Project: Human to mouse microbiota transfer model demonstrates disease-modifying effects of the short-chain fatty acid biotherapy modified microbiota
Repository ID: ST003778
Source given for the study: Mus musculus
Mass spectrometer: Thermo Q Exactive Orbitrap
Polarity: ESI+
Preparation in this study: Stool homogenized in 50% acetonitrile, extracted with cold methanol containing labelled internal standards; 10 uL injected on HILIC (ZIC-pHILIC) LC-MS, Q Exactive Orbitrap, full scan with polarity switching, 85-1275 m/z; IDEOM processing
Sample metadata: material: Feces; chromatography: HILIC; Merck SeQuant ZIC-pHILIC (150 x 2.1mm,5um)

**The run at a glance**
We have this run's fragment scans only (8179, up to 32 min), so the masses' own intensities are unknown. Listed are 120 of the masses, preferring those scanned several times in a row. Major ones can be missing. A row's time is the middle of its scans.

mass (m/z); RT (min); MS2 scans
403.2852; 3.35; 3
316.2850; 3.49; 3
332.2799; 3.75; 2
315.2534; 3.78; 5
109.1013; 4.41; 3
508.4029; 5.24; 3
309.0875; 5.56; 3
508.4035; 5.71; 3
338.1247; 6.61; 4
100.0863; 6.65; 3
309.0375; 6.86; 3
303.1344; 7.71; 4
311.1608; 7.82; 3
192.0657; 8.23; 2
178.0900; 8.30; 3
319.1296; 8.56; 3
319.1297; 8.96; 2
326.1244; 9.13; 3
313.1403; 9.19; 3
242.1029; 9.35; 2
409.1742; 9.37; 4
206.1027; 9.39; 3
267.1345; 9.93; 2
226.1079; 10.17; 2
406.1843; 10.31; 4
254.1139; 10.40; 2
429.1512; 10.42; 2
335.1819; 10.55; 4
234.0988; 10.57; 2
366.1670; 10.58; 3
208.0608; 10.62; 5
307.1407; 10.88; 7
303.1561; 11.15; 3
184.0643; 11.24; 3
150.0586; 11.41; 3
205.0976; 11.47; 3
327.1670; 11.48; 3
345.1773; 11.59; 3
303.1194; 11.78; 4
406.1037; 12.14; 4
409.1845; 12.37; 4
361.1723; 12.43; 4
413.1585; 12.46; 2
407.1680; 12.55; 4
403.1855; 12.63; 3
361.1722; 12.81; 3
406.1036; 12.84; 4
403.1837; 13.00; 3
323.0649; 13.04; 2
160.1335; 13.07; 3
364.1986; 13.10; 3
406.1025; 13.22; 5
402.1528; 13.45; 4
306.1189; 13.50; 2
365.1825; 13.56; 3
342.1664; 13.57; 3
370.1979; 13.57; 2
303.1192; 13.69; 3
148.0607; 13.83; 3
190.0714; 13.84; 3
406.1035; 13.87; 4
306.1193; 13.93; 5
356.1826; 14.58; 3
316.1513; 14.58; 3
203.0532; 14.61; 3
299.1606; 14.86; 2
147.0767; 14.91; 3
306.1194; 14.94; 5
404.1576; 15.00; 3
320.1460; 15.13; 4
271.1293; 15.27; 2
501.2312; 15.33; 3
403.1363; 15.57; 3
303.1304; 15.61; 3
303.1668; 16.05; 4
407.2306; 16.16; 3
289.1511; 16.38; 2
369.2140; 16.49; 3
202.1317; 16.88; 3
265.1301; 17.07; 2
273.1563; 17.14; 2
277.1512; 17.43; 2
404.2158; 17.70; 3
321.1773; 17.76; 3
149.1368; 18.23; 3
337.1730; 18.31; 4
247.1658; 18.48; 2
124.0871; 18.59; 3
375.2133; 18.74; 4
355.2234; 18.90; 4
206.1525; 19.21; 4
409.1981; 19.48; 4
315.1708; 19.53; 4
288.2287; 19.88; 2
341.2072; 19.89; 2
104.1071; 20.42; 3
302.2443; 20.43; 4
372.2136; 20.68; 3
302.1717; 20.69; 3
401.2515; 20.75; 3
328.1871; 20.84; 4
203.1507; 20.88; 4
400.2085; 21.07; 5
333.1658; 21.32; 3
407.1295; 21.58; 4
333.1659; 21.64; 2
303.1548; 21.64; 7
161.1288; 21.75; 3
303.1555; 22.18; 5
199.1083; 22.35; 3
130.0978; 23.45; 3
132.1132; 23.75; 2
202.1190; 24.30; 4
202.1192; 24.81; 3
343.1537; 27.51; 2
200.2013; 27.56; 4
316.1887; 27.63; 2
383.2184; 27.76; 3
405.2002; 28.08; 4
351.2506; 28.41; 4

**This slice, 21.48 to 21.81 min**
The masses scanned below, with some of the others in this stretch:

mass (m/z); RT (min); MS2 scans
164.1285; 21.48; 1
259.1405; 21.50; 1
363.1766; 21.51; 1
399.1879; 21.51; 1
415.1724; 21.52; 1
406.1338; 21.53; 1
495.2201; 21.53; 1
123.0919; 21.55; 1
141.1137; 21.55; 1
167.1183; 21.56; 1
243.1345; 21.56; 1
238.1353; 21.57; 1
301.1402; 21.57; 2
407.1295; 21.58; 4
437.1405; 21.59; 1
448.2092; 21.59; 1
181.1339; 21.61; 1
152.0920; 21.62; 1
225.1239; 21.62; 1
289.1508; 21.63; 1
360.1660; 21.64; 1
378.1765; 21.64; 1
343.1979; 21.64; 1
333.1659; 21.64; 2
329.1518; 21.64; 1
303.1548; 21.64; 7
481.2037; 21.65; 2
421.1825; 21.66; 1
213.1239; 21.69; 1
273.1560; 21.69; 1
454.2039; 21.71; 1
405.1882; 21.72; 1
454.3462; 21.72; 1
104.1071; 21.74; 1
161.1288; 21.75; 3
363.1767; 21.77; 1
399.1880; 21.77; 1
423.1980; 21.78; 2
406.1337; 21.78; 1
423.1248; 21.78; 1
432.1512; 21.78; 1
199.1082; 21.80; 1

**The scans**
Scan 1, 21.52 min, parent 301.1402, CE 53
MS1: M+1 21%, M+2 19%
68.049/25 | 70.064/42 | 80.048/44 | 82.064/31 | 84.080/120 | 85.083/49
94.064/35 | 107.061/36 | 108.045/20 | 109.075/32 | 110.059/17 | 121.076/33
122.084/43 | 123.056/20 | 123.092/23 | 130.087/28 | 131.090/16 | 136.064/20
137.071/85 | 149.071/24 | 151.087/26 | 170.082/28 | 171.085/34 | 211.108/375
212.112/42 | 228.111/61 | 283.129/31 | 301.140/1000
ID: Composition C13H21N2O6+; not identified further. Estimated probability 0.93.
Annotated peaks: m/z 107.061 C6H7N2+ | m/z 108.045 C6H6NO+ | m/z 121.076 C7H9N2+ | m/z 122.084 C7H10N2+• | m/z 123.056 C6H7N2O+ | m/z 123.092 C7H11N2+ | m/z 130.087 C6H12NO2+ | m/z 137.071 C7H9N2O+ | m/z 149.071 C8H9N2O+ | m/z 151.087 C8H11N2O+ | m/z 170.082 C8H12NO3+ | m/z 211.108 C10H15N2O3+ | m/z 228.111 C10H16N2O4+• | m/z 283.129 C13H19N2O5+ | m/z 301.140 C13H21N2O6+ (precursor)

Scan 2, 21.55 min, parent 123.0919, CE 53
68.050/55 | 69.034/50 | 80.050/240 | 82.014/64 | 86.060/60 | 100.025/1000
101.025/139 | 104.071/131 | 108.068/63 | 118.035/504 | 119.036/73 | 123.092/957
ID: Best ion formula, uncertain: C7H11N2+. This spectrum alone may not be enough to confirm it. Some main peaks are unassigned, so the spectrum may be mixed. The spectrum may be mixed.

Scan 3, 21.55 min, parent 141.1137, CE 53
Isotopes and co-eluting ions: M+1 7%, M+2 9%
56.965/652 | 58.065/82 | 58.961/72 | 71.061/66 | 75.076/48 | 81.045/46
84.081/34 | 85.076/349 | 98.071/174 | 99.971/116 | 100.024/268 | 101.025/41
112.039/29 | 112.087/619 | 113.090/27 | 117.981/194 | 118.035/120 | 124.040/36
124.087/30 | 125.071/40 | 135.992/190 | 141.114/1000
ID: Likely formula C6H12N4 ([M+H]+, ion C6H13N4+).

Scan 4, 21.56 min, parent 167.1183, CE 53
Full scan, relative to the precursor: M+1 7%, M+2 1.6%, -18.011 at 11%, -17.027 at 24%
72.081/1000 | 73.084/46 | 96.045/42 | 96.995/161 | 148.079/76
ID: Likely formula C9H14N2O ([M+H]+, ion C9H15N2O+). Estimated probability 0.83.
Annotated peaks: m/z 72.081 C4H10N+ | m/z 96.045 C5H6NO+

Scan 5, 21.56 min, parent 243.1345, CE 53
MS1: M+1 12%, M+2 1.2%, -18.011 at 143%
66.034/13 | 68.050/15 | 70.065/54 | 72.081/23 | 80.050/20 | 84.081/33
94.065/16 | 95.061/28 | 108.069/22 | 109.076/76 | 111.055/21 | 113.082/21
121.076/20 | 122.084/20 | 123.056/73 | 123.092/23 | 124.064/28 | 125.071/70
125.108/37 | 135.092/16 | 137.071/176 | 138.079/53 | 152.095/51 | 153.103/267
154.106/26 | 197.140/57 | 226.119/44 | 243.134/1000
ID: Composition C11H19N2O4+; not identified further. Estimated probability 0.97.
Annotated peaks: m/z 66.034 C4H4N+ | m/z 68.050 C4H6N+ | m/z 70.065 C4H8N+ | m/z 72.081 C4H10N+ | m/z 80.050 C5H6N+ | m/z 84.081 C5H10N+ | m/z 94.065 C6H8N+ | m/z 95.061 C5H7N2+ | m/z 109.076 C6H9N2+ | m/z 111.055 C5H7N2O+ | m/z 121.076 C7H9N2+ | m/z 123.056 C6H7N2O+ | m/z 123.092 C7H11N2+ | m/z 124.064 C6H8N2O+• | m/z 125.071 C6H9N2O+ | m/z 125.108 C7H13N2+ | m/z 135.092 C8H11N2+ | m/z 137.071 C7H9N2O+ | m/z 138.079 C7H10N2O+• | m/z 152.095 C8H12N2O+• | m/z 153.103 C8H13N2O+ | m/z 243.134 C11H19N2O4+ (precursor)

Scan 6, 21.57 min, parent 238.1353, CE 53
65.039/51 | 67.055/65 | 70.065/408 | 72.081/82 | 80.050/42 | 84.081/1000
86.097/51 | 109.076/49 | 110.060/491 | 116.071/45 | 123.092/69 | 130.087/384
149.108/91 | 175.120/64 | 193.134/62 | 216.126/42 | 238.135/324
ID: By mass alone: 86.097 C5H12N+, 84.081 C5H10N+, 72.081 C4H10N+, 70.065 C4H8N+, 67.055 C5H7+, 65.039 C5H5+. Possible markers: 84.081 (lysine or pipecolate immonium), 70.065 (proline immonium).

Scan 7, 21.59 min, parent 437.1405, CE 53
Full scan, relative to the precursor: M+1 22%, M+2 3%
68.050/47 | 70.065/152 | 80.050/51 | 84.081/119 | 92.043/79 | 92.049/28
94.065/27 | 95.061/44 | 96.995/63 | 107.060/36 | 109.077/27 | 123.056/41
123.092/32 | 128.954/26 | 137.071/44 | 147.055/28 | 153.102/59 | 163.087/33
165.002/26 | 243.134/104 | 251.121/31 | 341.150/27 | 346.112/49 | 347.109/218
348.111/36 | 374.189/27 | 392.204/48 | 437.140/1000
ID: By mass alone: 153.102 C8H13N2O+, 137.071 C7H9N2O+, 123.092 C7H11N2+, 123.056 C6H7N2O+, 109.077 C6H9N2+, 107.060 C6H7N2+, 95.061 C5H7N2+, 94.065 C6H8N+, 92.049 C6H6N+, 84.081 C5H10N+, 80.050 C5H6N+, 70.065 C4H8N+, 68.050 C4H6N+. Possible markers: 84.081 (lysine or pipecolate immonium), 70.065 (proline immonium). Ranked ion formulas (unconfirmed): C16H25N2O12+ 0.49.

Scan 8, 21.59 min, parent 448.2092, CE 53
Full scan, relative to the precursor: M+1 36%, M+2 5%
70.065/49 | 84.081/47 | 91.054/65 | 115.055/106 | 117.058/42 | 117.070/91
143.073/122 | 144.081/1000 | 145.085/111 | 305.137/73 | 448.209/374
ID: By mass alone: 144.081 C10H10N+, 117.070 C9H9+, 115.055 C9H7+, 91.054 C7H7+. Ranked ion formulas (unconfirmed): C22H30N3O7+ 0.16.

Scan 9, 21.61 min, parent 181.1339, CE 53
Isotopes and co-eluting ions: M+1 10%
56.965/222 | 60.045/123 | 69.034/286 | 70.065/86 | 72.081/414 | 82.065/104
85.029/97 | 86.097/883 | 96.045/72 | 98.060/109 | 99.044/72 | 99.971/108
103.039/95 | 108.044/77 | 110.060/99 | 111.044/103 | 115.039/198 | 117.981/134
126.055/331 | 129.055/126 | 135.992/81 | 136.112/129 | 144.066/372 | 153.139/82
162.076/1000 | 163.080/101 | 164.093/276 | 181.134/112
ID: Best ion formula, uncertain: C10H17N2O+. This spectrum alone may not be enough to confirm it. Some main peaks are unassigned, so the spectrum may be mixed.

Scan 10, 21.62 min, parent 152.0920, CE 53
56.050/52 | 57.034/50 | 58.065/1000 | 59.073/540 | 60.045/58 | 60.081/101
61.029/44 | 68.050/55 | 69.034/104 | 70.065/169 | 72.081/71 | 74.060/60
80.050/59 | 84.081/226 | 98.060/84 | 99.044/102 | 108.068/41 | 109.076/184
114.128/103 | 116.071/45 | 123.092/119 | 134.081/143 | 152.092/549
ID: Likely formula C5H13NO4 ([M+H]+, ion C5H14NO4+). Estimated probability 0.82. The spectrum may be mixed.
Ranked candidates for C5H13NO4 [M+H]+: 26% 1-amino-1-deoxy-d-arabinitol, NCC(O)C(O)C(O)CO | 74% other
Annotated peaks: m/z 56.050 C3H6N+ | m/z 57.034 C3H5O+ | m/z 58.065 C3H8N+ | m/z 60.045 C2H6NO+ | m/z 60.081 C3H10N+ | m/z 61.029 C2H5O2+ | m/z 68.050 C4H6N+ | m/z 69.034 C4H5O+ | m/z 70.065 C4H8N+ | m/z 72.081 C4H10N+ | m/z 74.060 C3H8NO+ | m/z 80.050 C5H6N+ | m/z 98.060 C5H8NO+ | m/z 99.044 C5H7O2+ | m/z 116.071 C5H10NO2+ | m/z 134.081 C5H12NO3+ | m/z 152.092 C5H14NO4+ (precursor)

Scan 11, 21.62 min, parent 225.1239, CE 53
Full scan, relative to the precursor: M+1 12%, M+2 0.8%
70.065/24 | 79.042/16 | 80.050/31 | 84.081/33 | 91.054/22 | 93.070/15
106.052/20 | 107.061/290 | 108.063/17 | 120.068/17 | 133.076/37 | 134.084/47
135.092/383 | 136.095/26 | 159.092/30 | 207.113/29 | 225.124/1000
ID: Likely formula C11H16N2O3 ([M+H]+, ion C11H17N2O3+). Estimated probability 0.85.
Annotated peaks: m/z 70.065 C4H8N+ | m/z 80.050 C5H6N+ | m/z 84.081 C5H10N+ | m/z 91.054 C7H7+ | m/z 93.070 C7H9+ | m/z 107.061 C6H7N2+ | m/z 133.076 C8H9N2+ | m/z 134.084 C8H10N2+• | m/z 135.092 C8H11N2+ | m/z 159.092 C10H11N2+ | m/z 207.113 C11H15N2O2+ | m/z 225.124 C11H17N2O3+ (precursor)

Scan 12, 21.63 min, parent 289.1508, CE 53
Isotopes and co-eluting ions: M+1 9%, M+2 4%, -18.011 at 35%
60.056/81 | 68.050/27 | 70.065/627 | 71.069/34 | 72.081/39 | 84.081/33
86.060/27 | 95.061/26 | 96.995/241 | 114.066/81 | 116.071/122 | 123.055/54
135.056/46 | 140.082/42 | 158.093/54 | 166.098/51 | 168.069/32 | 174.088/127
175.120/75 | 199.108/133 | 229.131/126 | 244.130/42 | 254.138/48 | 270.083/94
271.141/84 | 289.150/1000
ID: Likely formula C11H20N4O5 ([M+H]+, ion C11H21N4O5+). Estimated probability 0.75.
Ranked candidates for C11H20N4O5 [M+H]+: 30% NC(CCCN=C1NC(=O)C(CC(O)CO)N1)C(=O)O | 5% CC1(C(O)CO)NC(=NCCCC(N)C(=O)O)NC1=O | 65% other
Annotated peaks: m/z 68.050 C4H6N+ | m/z 70.065 C4H8N+ | m/z 72.081 C4H10N+ | m/z 84.081 C5H10N+ | m/z 86.060 C4H8NO+ | m/z 95.061 C5H7N2+ | m/z 114.066 C4H8N3O+ | m/z 116.071 C5H10NO2+ | m/z 123.055 C6H7N2O+ | m/z 135.056 C7H7N2O+ | m/z 140.082 C6H10N3O+ | m/z 158.093 C6H12N3O2+ | m/z 166.098 C8H12N3O+ | m/z 174.088 C6H12N3O3+ | m/z 175.120 C6H15N4O2+ | m/z 199.108 C9H15N2O3+ | m/z 229.131 C9H17N4O3+ | m/z 244.130 C10H18N3O4+ | m/z 271.141 C11H19N4O4+ | m/z 289.150 C11H21N4O5+ (precursor)

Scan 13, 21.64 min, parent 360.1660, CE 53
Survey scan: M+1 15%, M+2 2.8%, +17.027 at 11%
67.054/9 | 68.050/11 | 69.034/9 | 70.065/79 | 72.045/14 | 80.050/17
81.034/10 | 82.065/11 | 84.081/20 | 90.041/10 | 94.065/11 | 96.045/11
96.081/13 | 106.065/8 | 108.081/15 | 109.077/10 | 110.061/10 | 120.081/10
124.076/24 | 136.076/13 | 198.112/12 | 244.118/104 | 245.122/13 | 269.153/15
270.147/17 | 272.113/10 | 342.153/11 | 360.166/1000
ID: Composition C16H26NO8+; not identified further. Estimated probability 0.96.
Annotated peaks: m/z 67.054 C5H7+ | m/z 68.050 C4H6N+ | m/z 69.034 C4H5O+ | m/z 70.065 C4H8N+ | m/z 72.045 C3H6NO+ | m/z 80.050 C5H6N+ | m/z 81.034 C5H5O+ | m/z 82.065 C5H8N+ | m/z 84.081 C5H10N+ | m/z 94.065 C6H8N+ | m/z 96.045 C5H6NO+ | m/z 96.081 C6H10N+ | m/z 106.065 C7H8N+ | m/z 108.081 C7H10N+ | m/z 110.061 C6H8NO+ | m/z 120.081 C8H10N+ | m/z 124.076 C7H10NO+ | m/z 136.076 C8H10NO+ | m/z 198.112 C10H16NO3+ | m/z 244.118 C11H18NO5+ | m/z 270.147 C14H22O5+• | m/z 272.113 C12H18NO6+ | m/z 360.166 C16H26NO8+ (precursor)

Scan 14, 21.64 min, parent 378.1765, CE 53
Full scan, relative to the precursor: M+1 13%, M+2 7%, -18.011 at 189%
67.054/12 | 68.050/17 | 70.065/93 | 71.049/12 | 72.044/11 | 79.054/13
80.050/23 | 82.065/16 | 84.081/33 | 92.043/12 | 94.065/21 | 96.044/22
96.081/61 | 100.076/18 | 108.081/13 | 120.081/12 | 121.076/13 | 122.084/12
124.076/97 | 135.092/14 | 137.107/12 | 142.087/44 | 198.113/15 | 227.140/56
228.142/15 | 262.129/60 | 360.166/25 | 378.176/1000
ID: Best ion formula, uncertain: C16H28NO9+. Estimated probability 0.83.
Annotated peaks: m/z 67.054 C5H7+ | m/z 68.050 C4H6N+ | m/z 70.065 C4H8N+ | m/z 71.049 C4H7O+ | m/z 72.044 C3H6NO+ | m/z 79.054 C6H7+ | m/z 80.050 C5H6N+ | m/z 82.065 C5H8N+ | m/z 84.081 C5H10N+ | m/z 94.065 C6H8N+ | m/z 96.044 C5H6NO+ | m/z 96.081 C6H10N+ | m/z 100.076 C5H10NO+ | m/z 108.081 C7H10N+ | m/z 120.081 C8H10N+ | m/z 124.076 C7H10NO+ | m/z 142.087 C7H12NO2+ | m/z 198.113 C10H16NO3+ | m/z 262.129 C11H20NO6+ | m/z 360.166 C16H26NO8+ | m/z 378.176 C16H28NO9+ (precursor)

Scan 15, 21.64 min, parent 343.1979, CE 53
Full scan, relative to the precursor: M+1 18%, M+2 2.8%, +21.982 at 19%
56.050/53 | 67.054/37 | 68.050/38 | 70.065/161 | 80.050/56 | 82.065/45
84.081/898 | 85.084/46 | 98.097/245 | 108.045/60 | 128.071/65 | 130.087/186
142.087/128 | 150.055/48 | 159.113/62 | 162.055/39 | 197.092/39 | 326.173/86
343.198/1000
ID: Best ion formula, uncertain: C15H27N4O5+. Estimated probability 0.65.
Annotated peaks: m/z 56.050 C3H6N+ | m/z 67.054 C5H7+ | m/z 68.050 C4H6N+ | m/z 70.065 C4H8N+ | m/z 80.050 C5H6N+ | m/z 82.065 C5H8N+ | m/z 84.081 C5H10N+ | m/z 98.097 C6H12N+ | m/z 108.045 C6H6NO+ | m/z 128.071 C6H10NO2+ | m/z 130.087 C6H12NO2+ | m/z 142.087 C7H12NO2+ | m/z 150.055 C8H8NO2+ | m/z 159.113 C7H15N2O2+ | m/z 162.055 C9H8NO2+ | m/z 197.092 C9H13N2O3+ | m/z 326.173 C15H24N3O5+ | m/z 343.198 C15H27N4O5+ (precursor)

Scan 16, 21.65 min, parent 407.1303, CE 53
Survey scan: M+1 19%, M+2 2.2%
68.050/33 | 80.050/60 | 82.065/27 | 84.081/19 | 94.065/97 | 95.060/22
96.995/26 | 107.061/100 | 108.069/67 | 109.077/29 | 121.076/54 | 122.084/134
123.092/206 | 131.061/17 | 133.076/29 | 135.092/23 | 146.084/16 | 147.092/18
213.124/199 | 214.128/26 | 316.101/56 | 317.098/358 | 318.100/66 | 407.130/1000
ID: Formula only (level 4): C15H22N2O11, [M+H]+.
Annotated peaks: m/z 68.050 C4H6N+ | m/z 80.050 C5H6N+ | m/z 82.065 C5H8N+ | m/z 84.081 C5H10N+ | m/z 94.065 C6H8N+ | m/z 95.060 C5H7N2+ | m/z 107.061 C6H7N2+ | m/z 108.069 C6H8N2+• | m/z 109.077 C6H9N2+ | m/z 121.076 C7H9N2+ | m/z 122.084 C7H10N2+• | m/z 123.092 C7H11N2+ | m/z 131.061 C8H7N2+ | m/z 133.076 C8H9N2+ | m/z 135.092 C8H11N2+ | m/z 147.092 C9H11N2+ | m/z 213.124 C10H17N2O3+ | m/z 317.098 C12H17N2O8+ | m/z 407.130 C15H23N2O11+ (precursor)

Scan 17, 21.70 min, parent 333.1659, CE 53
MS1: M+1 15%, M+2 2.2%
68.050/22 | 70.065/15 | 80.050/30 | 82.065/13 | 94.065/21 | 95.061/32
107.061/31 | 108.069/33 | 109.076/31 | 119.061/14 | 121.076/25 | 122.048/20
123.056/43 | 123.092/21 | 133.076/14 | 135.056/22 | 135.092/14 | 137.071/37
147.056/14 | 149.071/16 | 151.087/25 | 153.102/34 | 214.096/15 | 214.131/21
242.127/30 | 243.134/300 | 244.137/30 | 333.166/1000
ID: Best ion formula, uncertain: C14H25N2O7+. Estimated probability 0.77.
Annotated peaks: m/z 68.050 C4H6N+ | m/z 70.065 C4H8N+ | m/z 80.050 C5H6N+ | m/z 82.065 C5H8N+ | m/z 94.065 C6H8N+ | m/z 95.061 C5H7N2+ | m/z 107.061 C6H7N2+ | m/z 108.069 C6H8N2+• | m/z 109.076 C6H9N2+ | m/z 119.061 C7H7N2+ | m/z 121.076 C7H9N2+ | m/z 123.056 C6H7N2O+ | m/z 123.092 C7H11N2+ | m/z 133.076 C8H9N2+ | m/z 135.056 C7H7N2O+ | m/z 135.092 C8H11N2+ | m/z 137.071 C7H9N2O+ | m/z 147.056 C8H7N2O+ | m/z 149.071 C8H9N2O+ | m/z 151.087 C8H11N2O+ | m/z 153.102 C8H13N2O+ | m/z 243.134 C11H19N2O4+ | m/z 333.166 C14H25N2O7+ (precursor)

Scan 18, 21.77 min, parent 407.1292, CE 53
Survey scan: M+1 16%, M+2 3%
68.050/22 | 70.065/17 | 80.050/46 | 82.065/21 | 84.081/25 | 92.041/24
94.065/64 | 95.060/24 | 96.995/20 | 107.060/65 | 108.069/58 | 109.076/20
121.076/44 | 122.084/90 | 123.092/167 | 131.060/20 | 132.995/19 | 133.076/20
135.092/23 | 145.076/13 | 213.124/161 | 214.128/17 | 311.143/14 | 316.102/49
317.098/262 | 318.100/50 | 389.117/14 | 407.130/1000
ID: By mass alone: 145.076 C9H9N2+, 135.092 C8H11N2+, 133.076 C8H9N2+, 131.060 C8H7N2+, 123.092 C7H11N2+, 121.076 C7H9N2+, 109.076 C6H9N2+, 107.060 C6H7N2+, 95.060 C5H7N2+, 94.065 C6H8N+, 84.081 C5H10N+, 82.065 C5H8N+, 80.050 C5H6N+, 70.065 C4H8N+, 68.050 C4H6N+. Ranked ion formulas (unconfirmed): C15H23N2O11+ 0.26.

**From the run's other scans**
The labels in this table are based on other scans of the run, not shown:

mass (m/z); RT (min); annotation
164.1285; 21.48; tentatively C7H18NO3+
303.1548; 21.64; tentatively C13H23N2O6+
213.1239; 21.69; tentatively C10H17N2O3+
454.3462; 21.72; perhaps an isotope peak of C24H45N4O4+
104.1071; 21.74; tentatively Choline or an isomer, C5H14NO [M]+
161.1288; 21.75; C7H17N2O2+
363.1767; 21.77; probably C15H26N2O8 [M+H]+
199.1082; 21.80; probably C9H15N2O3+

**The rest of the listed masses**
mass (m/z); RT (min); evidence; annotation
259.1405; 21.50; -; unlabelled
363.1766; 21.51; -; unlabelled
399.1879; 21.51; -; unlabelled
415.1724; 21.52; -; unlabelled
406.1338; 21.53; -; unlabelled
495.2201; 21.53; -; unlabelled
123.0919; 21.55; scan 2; tentatively C7H11N2+ (the spectrum may be mixed)
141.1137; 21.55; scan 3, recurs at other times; probably C6H12N4 [M+H]+ (perhaps background, or a peak's tail)
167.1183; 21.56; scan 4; probably C9H14N2O [M+H]+
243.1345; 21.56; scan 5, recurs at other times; C11H19N2O4+ (perhaps background, or a peak's tail)
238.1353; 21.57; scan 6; unlabelled
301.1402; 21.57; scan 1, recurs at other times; C13H21N2O6+ (perhaps background, or a peak's tail)
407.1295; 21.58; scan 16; probably C15H22N2O11 [M+H]+
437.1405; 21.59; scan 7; unlabelled
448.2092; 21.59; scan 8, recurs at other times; unlabelled (perhaps background, or a peak's tail)
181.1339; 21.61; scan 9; tentatively C10H17N2O+ (the spectrum may be mixed)
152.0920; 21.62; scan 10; probably C5H13NO4 [M+H]+ (the spectrum may be mixed)
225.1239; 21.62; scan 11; probably C11H16N2O3 [M+H]+
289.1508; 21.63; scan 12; probably C11H20N4O5 [M+H]+
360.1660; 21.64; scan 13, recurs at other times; C16H26NO8+ (perhaps background, or a peak's tail)
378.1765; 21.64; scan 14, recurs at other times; tentatively C16H28NO9+ (perhaps background, or a peak's tail)
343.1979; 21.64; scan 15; tentatively C15H27N4O5+
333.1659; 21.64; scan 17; tentatively C14H25N2O7+
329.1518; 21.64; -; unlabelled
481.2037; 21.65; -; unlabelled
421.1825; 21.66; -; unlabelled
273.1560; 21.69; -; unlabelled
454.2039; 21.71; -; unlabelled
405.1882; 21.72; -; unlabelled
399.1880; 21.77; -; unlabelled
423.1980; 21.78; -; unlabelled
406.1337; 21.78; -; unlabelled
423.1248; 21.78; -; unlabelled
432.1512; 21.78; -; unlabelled